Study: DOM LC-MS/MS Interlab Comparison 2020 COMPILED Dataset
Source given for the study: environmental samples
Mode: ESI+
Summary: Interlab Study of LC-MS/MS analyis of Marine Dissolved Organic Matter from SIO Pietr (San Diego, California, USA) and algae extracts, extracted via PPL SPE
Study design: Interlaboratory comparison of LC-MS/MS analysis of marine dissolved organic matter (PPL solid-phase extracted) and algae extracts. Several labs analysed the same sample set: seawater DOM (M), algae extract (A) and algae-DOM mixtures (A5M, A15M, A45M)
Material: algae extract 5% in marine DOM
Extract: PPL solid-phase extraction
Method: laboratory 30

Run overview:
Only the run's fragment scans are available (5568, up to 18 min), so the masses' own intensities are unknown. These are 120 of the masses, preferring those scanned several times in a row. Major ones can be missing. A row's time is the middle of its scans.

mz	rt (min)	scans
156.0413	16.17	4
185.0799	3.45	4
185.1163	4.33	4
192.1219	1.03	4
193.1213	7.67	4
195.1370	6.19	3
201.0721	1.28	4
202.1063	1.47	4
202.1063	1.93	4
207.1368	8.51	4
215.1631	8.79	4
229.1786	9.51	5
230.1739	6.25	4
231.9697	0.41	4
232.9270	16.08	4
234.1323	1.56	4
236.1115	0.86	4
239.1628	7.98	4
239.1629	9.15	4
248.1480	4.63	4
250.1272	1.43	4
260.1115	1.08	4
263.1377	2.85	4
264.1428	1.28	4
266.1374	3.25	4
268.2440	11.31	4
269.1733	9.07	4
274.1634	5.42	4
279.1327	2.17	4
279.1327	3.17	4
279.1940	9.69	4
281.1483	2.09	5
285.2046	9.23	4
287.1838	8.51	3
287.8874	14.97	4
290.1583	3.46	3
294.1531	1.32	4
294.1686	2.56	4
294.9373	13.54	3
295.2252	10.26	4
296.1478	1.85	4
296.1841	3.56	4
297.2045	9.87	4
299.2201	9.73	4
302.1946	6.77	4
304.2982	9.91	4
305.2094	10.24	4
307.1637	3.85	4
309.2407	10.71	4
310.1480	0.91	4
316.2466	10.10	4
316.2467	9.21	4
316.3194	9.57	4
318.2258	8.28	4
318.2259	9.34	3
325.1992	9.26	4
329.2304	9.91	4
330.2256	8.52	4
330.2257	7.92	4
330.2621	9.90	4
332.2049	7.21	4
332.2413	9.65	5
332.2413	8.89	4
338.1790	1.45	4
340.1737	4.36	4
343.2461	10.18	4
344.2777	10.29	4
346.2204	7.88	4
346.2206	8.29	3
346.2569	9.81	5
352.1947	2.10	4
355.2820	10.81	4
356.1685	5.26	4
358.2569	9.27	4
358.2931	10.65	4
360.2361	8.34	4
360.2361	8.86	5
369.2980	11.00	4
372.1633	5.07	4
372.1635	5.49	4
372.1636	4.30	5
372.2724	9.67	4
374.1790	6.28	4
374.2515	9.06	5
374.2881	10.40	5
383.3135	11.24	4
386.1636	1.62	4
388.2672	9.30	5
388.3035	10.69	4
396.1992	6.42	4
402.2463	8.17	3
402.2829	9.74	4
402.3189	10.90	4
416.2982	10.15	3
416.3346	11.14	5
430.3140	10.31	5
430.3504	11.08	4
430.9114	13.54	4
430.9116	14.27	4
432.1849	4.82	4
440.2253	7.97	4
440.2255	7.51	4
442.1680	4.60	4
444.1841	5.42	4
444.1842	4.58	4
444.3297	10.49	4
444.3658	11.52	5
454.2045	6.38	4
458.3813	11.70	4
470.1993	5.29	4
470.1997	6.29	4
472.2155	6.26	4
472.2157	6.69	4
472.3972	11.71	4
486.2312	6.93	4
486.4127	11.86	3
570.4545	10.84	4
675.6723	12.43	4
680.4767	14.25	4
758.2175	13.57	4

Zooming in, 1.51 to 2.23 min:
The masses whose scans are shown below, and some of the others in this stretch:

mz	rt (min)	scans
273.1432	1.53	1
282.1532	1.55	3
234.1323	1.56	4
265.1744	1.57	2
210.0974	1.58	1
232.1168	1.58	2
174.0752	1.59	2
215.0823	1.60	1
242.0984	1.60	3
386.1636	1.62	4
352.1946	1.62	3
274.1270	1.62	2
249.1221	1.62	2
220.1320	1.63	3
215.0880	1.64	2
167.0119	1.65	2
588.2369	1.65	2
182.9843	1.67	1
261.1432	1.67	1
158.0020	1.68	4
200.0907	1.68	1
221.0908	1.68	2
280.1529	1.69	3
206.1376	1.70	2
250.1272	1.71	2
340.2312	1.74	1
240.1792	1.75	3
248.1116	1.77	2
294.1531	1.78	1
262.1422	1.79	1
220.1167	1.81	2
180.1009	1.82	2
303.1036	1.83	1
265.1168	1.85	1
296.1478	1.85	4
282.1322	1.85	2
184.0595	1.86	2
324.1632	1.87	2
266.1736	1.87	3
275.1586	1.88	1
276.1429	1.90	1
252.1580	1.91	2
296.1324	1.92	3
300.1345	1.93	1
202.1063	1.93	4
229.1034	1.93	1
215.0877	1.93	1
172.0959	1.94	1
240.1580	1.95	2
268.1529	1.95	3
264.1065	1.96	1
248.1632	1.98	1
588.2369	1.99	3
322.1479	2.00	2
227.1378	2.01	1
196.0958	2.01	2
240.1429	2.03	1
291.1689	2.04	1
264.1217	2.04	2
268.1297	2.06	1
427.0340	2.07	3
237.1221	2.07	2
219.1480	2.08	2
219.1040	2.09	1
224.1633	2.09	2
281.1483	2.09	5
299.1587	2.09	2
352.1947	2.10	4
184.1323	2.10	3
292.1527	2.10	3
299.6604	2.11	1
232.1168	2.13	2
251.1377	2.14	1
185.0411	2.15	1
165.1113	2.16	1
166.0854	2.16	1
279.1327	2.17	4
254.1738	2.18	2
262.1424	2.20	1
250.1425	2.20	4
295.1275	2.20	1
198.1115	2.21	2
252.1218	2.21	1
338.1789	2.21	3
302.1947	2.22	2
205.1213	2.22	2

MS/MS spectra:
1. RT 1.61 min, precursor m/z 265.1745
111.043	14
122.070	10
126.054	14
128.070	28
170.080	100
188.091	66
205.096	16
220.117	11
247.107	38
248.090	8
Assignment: Ion C11H25N2O5+, likely [M+NH4]+ of C11H21NO5; structure open. This scan alone may not settle the call.
Fragment ions:
111.043: C6H7O2+
126.054: C6H8NO2+
128.070: C6H10NO2+
170.080: C8H12NO3+
188.091: C8H14NO4+
220.117: C9H18NO5+ loss of C2H7N

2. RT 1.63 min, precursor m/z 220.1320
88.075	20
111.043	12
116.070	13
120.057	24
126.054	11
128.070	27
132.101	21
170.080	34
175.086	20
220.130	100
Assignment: By mass alone: 132.101 C6H14NO2+, 128.070 C6H10NO2+, 126.054 C6H8NO2+, 116.070 C5H10NO2+, 111.043 C6H7O2+, 88.075 C4H10NO+. No formula scored well. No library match.

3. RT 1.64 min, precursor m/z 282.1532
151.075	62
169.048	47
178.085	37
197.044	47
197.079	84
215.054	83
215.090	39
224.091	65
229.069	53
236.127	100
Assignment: The ion is C11H24NO7+. Another ion of the same compound would help confirm this.

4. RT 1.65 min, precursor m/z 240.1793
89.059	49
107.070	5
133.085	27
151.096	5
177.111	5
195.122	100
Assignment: Likely 3,6,9,12-Tetraoxatetradecan-1-ol, CCOCCOCCOCCOCCO (C10H22O5, [M+NH4]+). Class: Organooxygen compounds.
Fragment ions:
89.059: C4H9O2+
107.070: C4H11O3+ (*OCCOCCO)
151.096: C6H15O4+ (*OCCOCCOCCO)
177.111: C8H17O4+
195.122: C8H19O5+ loss of C2H7N
Possible structures for C10H22O5 [M+NH4]+ (probability):
3,6,9,12-Tetraoxatetradecan-1-ol, CCOCCOCCOCCOCCO, p=72%
something else, p=28%

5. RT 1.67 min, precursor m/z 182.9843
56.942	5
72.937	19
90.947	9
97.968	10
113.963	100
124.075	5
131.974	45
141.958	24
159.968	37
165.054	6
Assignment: Likely inorganic or metal-containing ion.

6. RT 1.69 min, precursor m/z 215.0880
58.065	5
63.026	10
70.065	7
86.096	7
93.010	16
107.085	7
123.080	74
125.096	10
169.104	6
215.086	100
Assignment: No formula scored well. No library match.

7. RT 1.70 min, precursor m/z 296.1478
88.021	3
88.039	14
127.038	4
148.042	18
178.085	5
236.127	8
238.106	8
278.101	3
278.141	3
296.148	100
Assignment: The ion is C15H22NO5+.
Fragment ions:
88.039: C3H6NO2+
127.038: C6H7O3+
178.085: C10H12NO2+
236.127: C13H18NO3+ loss of C2H4O2
238.106: C12H16NO4+ loss of C3H6O
296.148: C15H22NO5+ precursor

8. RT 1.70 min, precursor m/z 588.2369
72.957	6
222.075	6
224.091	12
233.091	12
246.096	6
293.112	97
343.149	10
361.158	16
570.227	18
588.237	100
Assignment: Neutral losses: H2O to 570.227. Formula candidates: C25H38N3O13+ 0.45. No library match.

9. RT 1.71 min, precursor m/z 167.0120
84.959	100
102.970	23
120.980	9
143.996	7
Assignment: Likely inorganic or metal-containing ion.

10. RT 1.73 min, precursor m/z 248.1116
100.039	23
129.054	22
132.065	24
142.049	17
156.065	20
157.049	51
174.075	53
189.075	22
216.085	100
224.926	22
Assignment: Ion C10H18NO6+, likely [M+H]+ of C10H17NO6; structure open. Class: Carboxylic acids and derivatives.
Fragment ions:
100.039: C4H6NO2+
129.054: C6H9O3+
132.065: C5H10NO3+
142.049: C6H8NO3+
156.065: C7H10NO3+ loss of C3H8O3
157.049: C7H9O4+ loss of C3H9NO2
174.075: C7H12NO4+ loss of C3H6O2
189.075: C8H13O5+ loss of C2H5NO
216.085: C9H14NO5+ loss of CH4O

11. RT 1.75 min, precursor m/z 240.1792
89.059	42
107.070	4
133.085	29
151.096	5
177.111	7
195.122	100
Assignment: Likely 3,6,9,12-Tetraoxatetradecan-1-ol, CCOCCOCCOCCOCCO (C10H22O5, [M+NH4]+). Class: Organooxygen compounds.
Fragment ions:
89.059: C4H9O2+
107.070: C4H11O3+ (*OCCOCCO)
151.096: C6H15O4+ (*OCCOCCOCCO)
177.111: C8H17O4+
195.122: C8H19O5+ loss of C2H7N
Possible structures for C10H22O5 [M+NH4]+ (probability):
3,6,9,12-Tetraoxatetradecan-1-ol, CCOCCOCCOCCOCCO, p=73%
something else, p=27%

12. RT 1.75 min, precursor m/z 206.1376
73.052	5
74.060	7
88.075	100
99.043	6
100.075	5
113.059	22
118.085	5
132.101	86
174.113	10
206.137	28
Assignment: The ion is C9H20NO4+.
Fragment ions:
74.060: C3H8NO+
88.075: C4H10NO+
99.043: C5H7O2+
100.075: C5H10NO+
113.059: C6H9O2+
118.085: C5H12NO2+ loss of C4H8O2
132.101: C6H14NO2+ loss of C3H6O2
206.137: C9H20NO4+ precursor

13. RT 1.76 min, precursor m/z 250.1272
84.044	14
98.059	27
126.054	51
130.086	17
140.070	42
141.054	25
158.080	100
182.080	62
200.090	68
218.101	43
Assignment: Ion C10H20NO6+, likely [M+H]+ of C10H19NO6; structure open. Class: Organooxygen compounds.
Fragment ions:
84.044: C4H6NO+
98.059: C5H8NO+
126.054: C6H8NO2+
130.086: C6H12NO2+
140.070: C7H10NO2+
141.054: C7H9O3+
158.080: C7H12NO3+ loss of C3H8O3
182.080: C9H12NO3+
200.090: C9H14NO4+
218.101: C9H16NO5+ loss of CH4O

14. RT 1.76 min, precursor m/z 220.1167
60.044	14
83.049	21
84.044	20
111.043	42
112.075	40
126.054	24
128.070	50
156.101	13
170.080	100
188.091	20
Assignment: Ion C9H18NO5+, likely [M+H]+ of C9H17NO5; structure open. Class: Organooxygen compounds.
Fragment ions:
60.044: C2H6NO+
83.049: C5H7O+
84.044: C4H6NO+
111.043: C6H7O2+
112.075: C6H10NO+
126.054: C6H8NO2+
128.070: C6H10NO2+ loss of C3H8O3
156.101: C8H14NO2+ loss of CH2O2 + H2O
170.080: C8H12NO3+
188.091: C8H14NO4+ loss of CH4O

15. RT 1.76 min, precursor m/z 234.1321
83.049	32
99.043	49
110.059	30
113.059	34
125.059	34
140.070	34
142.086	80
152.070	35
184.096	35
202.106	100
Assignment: Ion C10H20NO5+, likely [M+H]+ of C10H19NO5; structure open.
Fragment ions:
83.049: C5H7O+
99.043: C5H7O2+
110.059: C6H8NO+
113.059: C6H9O2+
125.059: C7H9O2+
140.070: C7H10NO2+
142.086: C7H12NO2+ loss of C3H8O3
152.070: C8H10NO2+
184.096: C9H14NO3+
202.106: C9H16NO4+ loss of CH4O

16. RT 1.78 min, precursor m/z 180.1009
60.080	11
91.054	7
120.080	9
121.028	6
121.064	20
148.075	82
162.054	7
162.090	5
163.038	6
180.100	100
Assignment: The ion is C10H14NO2+.
Fragment ions:
60.080: C3H10N+
91.054: C7H7+ loss of C3H7NO2
120.080: C8H10N+ loss of C2H4O2
121.028: C7H5O2+ loss of C3H9N
121.064: C8H9O+ loss of C2H5NO
148.075: C9H10NO+ loss of CH4O
162.090: C10H12NO+ loss of H2O
180.100: C10H14NO2+ precursor

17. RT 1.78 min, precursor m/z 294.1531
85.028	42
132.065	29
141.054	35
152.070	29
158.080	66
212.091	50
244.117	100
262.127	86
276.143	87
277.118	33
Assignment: Ion C12H24NO7+, likely [M+H]+ of C12H23NO7; structure open.
Fragment ions:
85.028: C4H5O2+
132.065: C5H10NO3+
141.054: C7H9O3+
152.070: C8H10NO2+
158.080: C7H12NO3+
212.091: C10H14NO4+
244.117: C11H18NO5+
262.127: C11H20NO6+ loss of CH4O
276.143: C12H22NO6+ loss of H2O

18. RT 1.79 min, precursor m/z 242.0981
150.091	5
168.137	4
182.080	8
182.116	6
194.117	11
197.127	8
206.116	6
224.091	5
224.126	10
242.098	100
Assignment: Tentative composition C9H17NNaO5+. This scan alone may not settle the call.

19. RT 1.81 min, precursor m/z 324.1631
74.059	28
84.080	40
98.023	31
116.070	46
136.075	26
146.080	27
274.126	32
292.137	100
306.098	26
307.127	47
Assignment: Ion C13H26NO8+, likely [M+H]+ of C13H25NO8; structure open. This scan alone may not settle the call.
Fragment ions:
74.059: C3H8NO+
84.080: C5H10N+
98.023: C4H4NO2+
116.070: C5H10NO2+
136.075: C8H10NO+
146.080: C6H12NO3+
274.126: C12H20NO6+
292.137: C12H22NO7+ loss of CH4O

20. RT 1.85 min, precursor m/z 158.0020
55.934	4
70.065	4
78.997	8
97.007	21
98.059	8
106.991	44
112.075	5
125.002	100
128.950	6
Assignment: No formula scored well. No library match.

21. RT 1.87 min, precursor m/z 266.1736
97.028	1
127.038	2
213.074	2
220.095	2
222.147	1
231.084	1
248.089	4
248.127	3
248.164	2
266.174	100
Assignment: Tentative composition C15H24NO3+.

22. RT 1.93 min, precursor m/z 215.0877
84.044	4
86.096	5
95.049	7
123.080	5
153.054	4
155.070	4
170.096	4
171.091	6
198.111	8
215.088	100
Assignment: No formula scored well. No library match.

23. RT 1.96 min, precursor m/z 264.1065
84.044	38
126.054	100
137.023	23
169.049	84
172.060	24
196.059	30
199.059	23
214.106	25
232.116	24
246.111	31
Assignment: Ion C10H18NO7+, likely [M+H]+ of C10H17NO7; structure open.
Fragment ions:
84.044: C4H6NO+
126.054: C6H8NO2+
137.023: C7H5O3+
169.049: C8H9O4+
172.060: C7H10NO4+ loss of C3H8O3
196.059: C9H10NO4+
199.059: C9H11O5+

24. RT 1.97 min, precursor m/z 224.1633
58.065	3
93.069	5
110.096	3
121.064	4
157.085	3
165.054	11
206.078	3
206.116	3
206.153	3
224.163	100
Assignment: Tentative composition C13H22NO2+. This scan alone may not settle the call.

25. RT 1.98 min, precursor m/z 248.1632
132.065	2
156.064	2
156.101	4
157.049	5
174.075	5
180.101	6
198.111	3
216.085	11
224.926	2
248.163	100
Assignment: The ion is C15H22NO2+. This scan alone may not settle the call.

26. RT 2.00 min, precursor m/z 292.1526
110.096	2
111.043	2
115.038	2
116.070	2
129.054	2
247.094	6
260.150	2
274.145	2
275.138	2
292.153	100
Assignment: Tentative composition C16H22NO4+.
Fragment ions:
110.096: C7H12N+
111.043: C6H7O2+
115.038: C5H7O3+
116.070: C5H10NO2+
129.054: C6H9O3+
247.094: C14H15O4+ loss of C2H7N
292.153: C16H22NO4+ precursor

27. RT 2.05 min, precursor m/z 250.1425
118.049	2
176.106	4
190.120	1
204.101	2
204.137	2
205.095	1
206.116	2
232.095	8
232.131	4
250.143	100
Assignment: The ion is C14H20NO3+.
Fragment ions:
118.049: C4H8NO3+
176.106: C11H14NO+ loss of C3H6O2
204.101: C12H14NO2+ loss of C2H6O
204.137: C13H18NO+ loss of CH2O2
206.116: C12H16NO2+ loss of C2H4O
232.131: C14H18NO2+ loss of H2O
250.143: C14H20NO3+ precursor

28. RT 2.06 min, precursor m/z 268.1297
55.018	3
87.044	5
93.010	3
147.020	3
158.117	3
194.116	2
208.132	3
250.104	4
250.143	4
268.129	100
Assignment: By mass alone: 158.117 C8H16NO2+, 87.044 C4H7O2+, 55.018 C3H3O+. No formula scored well. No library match.

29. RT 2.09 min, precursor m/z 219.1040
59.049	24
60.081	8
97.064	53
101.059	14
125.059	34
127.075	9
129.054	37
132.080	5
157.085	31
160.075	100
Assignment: Tentative composition C10H19O3S+. This spectrum alone may not be enough to confirm it.
Fragment ions:
59.049: C3H7O+
97.064: C6H9O+
101.059: C5H9O2+
125.059: C7H9O2+
127.075: C7H11O2+ loss of C3H8OS
129.054: C6H9O3+ loss of C4H10S
157.085: C8H13O3+ loss of C2H6S

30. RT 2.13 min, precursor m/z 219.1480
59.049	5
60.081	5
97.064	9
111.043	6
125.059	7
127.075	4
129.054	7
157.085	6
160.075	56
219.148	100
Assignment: Ion C13H19N2O+, likely [M+H]+ of C13H18N2O; structure open.
Fragment ions:
59.049: C3H7O+
60.081: C3H10N+
97.064: C6H9O+
160.075: C10H10NO+ loss of C3H9N
219.148: C13H19N2O+ precursor

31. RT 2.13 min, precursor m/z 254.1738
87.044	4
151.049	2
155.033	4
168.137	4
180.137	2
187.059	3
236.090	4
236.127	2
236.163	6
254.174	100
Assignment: Tentative composition C14H24NO3+.
Fragment ions:
87.044: C4H7O2+
168.137: C10H18NO+ loss of C4H6O2
180.137: C11H18NO+ loss of C3H6O2
236.163: C14H22NO2+ loss of H2O
254.174: C14H24NO3+ precursor

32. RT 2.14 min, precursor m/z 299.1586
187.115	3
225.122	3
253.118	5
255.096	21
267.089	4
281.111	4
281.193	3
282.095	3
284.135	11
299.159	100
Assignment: Ion C14H23N2O5+, likely [M+H]+ of C14H22N2O5; structure open.
Fragment ions:
225.122: C11H17N2O3+ loss of C3H6O2
253.118: C12H17N2O4+ loss of C2H6O
255.096: C11H15N2O5+ loss of C3H8
284.135: C13H20N2O5+•
299.159: C14H23N2O5+ precursor

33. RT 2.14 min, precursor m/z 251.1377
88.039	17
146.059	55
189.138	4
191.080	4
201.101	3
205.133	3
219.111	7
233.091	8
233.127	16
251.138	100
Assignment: Ion C13H19N2O3+, likely [M+H]+ of C13H18N2O3; structure open.
Fragment ions:
88.039: C3H6NO2+
146.059: C9H8NO+
189.138: C12H17N2+ loss of CH2O3
191.080: C10H11N2O2+ loss of C3H8O
201.101: C12H13N2O+
205.133: C12H17N2O+ loss of CH2O2
219.111: C12H15N2O2+ loss of CH4O
233.127: C13H17N2O2+ loss of H2O
251.138: C13H19N2O3+ precursor

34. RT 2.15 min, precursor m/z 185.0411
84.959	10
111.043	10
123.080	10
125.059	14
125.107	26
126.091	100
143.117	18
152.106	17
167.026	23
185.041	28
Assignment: Tentative composition C6H10NaO5+. Much of the strong signal is not assigned to this ion.

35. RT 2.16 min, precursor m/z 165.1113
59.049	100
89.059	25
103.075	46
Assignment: Likely Triethylene glycol monomethyl ether, COCCOCCOCCO (C7H16O4, [M+H]+). Class: Organooxygen compounds.
Fragment ions:
59.049: C3H7O+
89.059: C4H9O2+ loss of C3H8O2
103.075: C5H11O2+ (*CCOCCOC)
Possible structures for C7H16O4 [M+H]+ (probability):
Triethylene glycol monomethyl ether, COCCOCCOCCO, p=74%
something else, p=26%

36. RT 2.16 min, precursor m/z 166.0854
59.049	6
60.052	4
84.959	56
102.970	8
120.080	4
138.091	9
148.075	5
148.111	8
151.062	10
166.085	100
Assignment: Ion C9H12NO2+, likely [M+H]+ of C9H11NO2; structure open.

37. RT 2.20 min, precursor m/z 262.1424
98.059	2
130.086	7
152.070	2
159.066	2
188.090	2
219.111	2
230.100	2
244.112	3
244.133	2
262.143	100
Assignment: The ion is C15H20NO3+.
Fragment ions:
98.059: C5H8NO+
130.086: C6H12NO2+
152.070: C8H10NO2+
262.143: C15H20NO3+ precursor

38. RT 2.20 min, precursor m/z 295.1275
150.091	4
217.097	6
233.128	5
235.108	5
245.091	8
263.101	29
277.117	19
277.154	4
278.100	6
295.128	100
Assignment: The ion is C14H19N2O5+.
Fragment ions:
150.091: C9H12NO+
217.097: C12H13N2O2+ loss of C2H6O3
233.128: C13H17N2O2+ loss of CH2O3
245.091: C13H13N2O3+
263.101: C13H15N2O4+ loss of CH4O
277.117: C14H17N2O4+ loss of H2O
278.100: C14H16NO5+ loss of NH3
295.128: C14H19N2O5+ precursor

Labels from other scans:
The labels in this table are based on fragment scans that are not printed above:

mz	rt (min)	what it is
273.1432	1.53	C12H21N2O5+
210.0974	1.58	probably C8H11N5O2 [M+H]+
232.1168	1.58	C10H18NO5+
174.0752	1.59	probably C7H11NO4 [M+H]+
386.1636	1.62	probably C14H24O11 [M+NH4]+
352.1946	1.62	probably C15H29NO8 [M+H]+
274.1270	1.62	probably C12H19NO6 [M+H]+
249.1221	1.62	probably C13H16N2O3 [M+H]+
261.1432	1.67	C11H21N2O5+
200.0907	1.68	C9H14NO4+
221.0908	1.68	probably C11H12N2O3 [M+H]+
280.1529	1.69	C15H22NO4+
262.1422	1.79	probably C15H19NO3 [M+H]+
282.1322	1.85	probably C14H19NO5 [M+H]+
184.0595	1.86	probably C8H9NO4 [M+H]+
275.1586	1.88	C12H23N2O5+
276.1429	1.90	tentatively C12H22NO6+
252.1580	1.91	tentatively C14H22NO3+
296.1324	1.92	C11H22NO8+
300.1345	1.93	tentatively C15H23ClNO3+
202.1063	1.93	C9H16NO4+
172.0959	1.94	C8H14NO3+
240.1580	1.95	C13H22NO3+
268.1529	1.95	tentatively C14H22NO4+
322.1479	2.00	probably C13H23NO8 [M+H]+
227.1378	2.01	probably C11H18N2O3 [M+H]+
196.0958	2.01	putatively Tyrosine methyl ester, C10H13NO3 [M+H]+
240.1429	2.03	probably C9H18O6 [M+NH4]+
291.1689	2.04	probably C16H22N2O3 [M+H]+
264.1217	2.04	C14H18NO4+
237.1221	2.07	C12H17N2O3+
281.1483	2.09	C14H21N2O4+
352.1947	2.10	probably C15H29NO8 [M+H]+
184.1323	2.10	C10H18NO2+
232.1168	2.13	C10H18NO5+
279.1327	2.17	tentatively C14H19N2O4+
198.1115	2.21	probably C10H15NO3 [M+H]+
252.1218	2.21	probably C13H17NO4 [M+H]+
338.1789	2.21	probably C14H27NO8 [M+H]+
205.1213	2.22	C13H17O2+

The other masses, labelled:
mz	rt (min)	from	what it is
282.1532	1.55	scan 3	probably C11H24NO7+
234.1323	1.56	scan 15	probably C10H19NO5 [M+H]+
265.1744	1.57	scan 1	probably C11H21NO5 [M+NH4]+
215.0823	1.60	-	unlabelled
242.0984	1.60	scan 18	tentatively C9H17NNaO5+
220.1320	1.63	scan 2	unlabelled
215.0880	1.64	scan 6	unlabelled
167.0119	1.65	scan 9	probably an inorganic or metal-containing ion
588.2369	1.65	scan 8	unlabelled
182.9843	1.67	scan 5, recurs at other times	probably an inorganic or metal-containing ion (perhaps background, or a peak's tail)
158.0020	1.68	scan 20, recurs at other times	unlabelled (perhaps background, or a peak's tail)
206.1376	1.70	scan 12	C9H20NO4+
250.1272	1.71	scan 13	probably C10H19NO6 [M+H]+
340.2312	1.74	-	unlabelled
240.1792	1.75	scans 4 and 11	likely 3,6,9,12-Tetraoxatetradecan-1-ol, C10H22O5 [M+NH4]+, usually a lab contaminant
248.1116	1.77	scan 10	probably C10H17NO6 [M+H]+
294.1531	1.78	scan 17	probably C12H23NO7 [M+H]+
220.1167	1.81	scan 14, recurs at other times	probably C9H17NO5 [M+H]+ (perhaps background, or a peak's tail)
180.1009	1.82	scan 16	C10H14NO2+
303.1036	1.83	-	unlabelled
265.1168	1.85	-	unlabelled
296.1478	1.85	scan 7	C15H22NO5+
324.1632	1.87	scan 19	probably C13H25NO8 [M+H]+
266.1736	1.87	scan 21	tentatively C15H24NO3+
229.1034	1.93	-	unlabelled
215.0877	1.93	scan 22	unlabelled
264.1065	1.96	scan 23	probably C10H17NO7 [M+H]+
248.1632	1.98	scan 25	probably C15H22NO2+
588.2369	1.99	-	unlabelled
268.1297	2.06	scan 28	unlabelled
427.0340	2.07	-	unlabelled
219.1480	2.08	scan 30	probably C13H18N2O [M+H]+
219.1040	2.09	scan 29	tentatively C10H19O3S+
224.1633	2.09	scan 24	tentatively C13H22NO2+
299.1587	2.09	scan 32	probably C14H22N2O5 [M+H]+
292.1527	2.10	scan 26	tentatively C16H22NO4+
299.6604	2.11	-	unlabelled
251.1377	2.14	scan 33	probably C13H18N2O3 [M+H]+
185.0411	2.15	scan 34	tentatively C6H10NaO5+ (the spectrum may be mixed)
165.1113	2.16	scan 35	likely Triethylene glycol monomethyl ether, C7H16O4 [M+H]+, usually a lab contaminant
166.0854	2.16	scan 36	probably C9H11NO2 [M+H]+
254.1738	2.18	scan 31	tentatively C14H24NO3+
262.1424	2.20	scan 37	C15H20NO3+
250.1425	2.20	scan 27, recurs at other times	C14H20NO3+ (perhaps background, or a peak's tail)
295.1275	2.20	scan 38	C14H19N2O5+
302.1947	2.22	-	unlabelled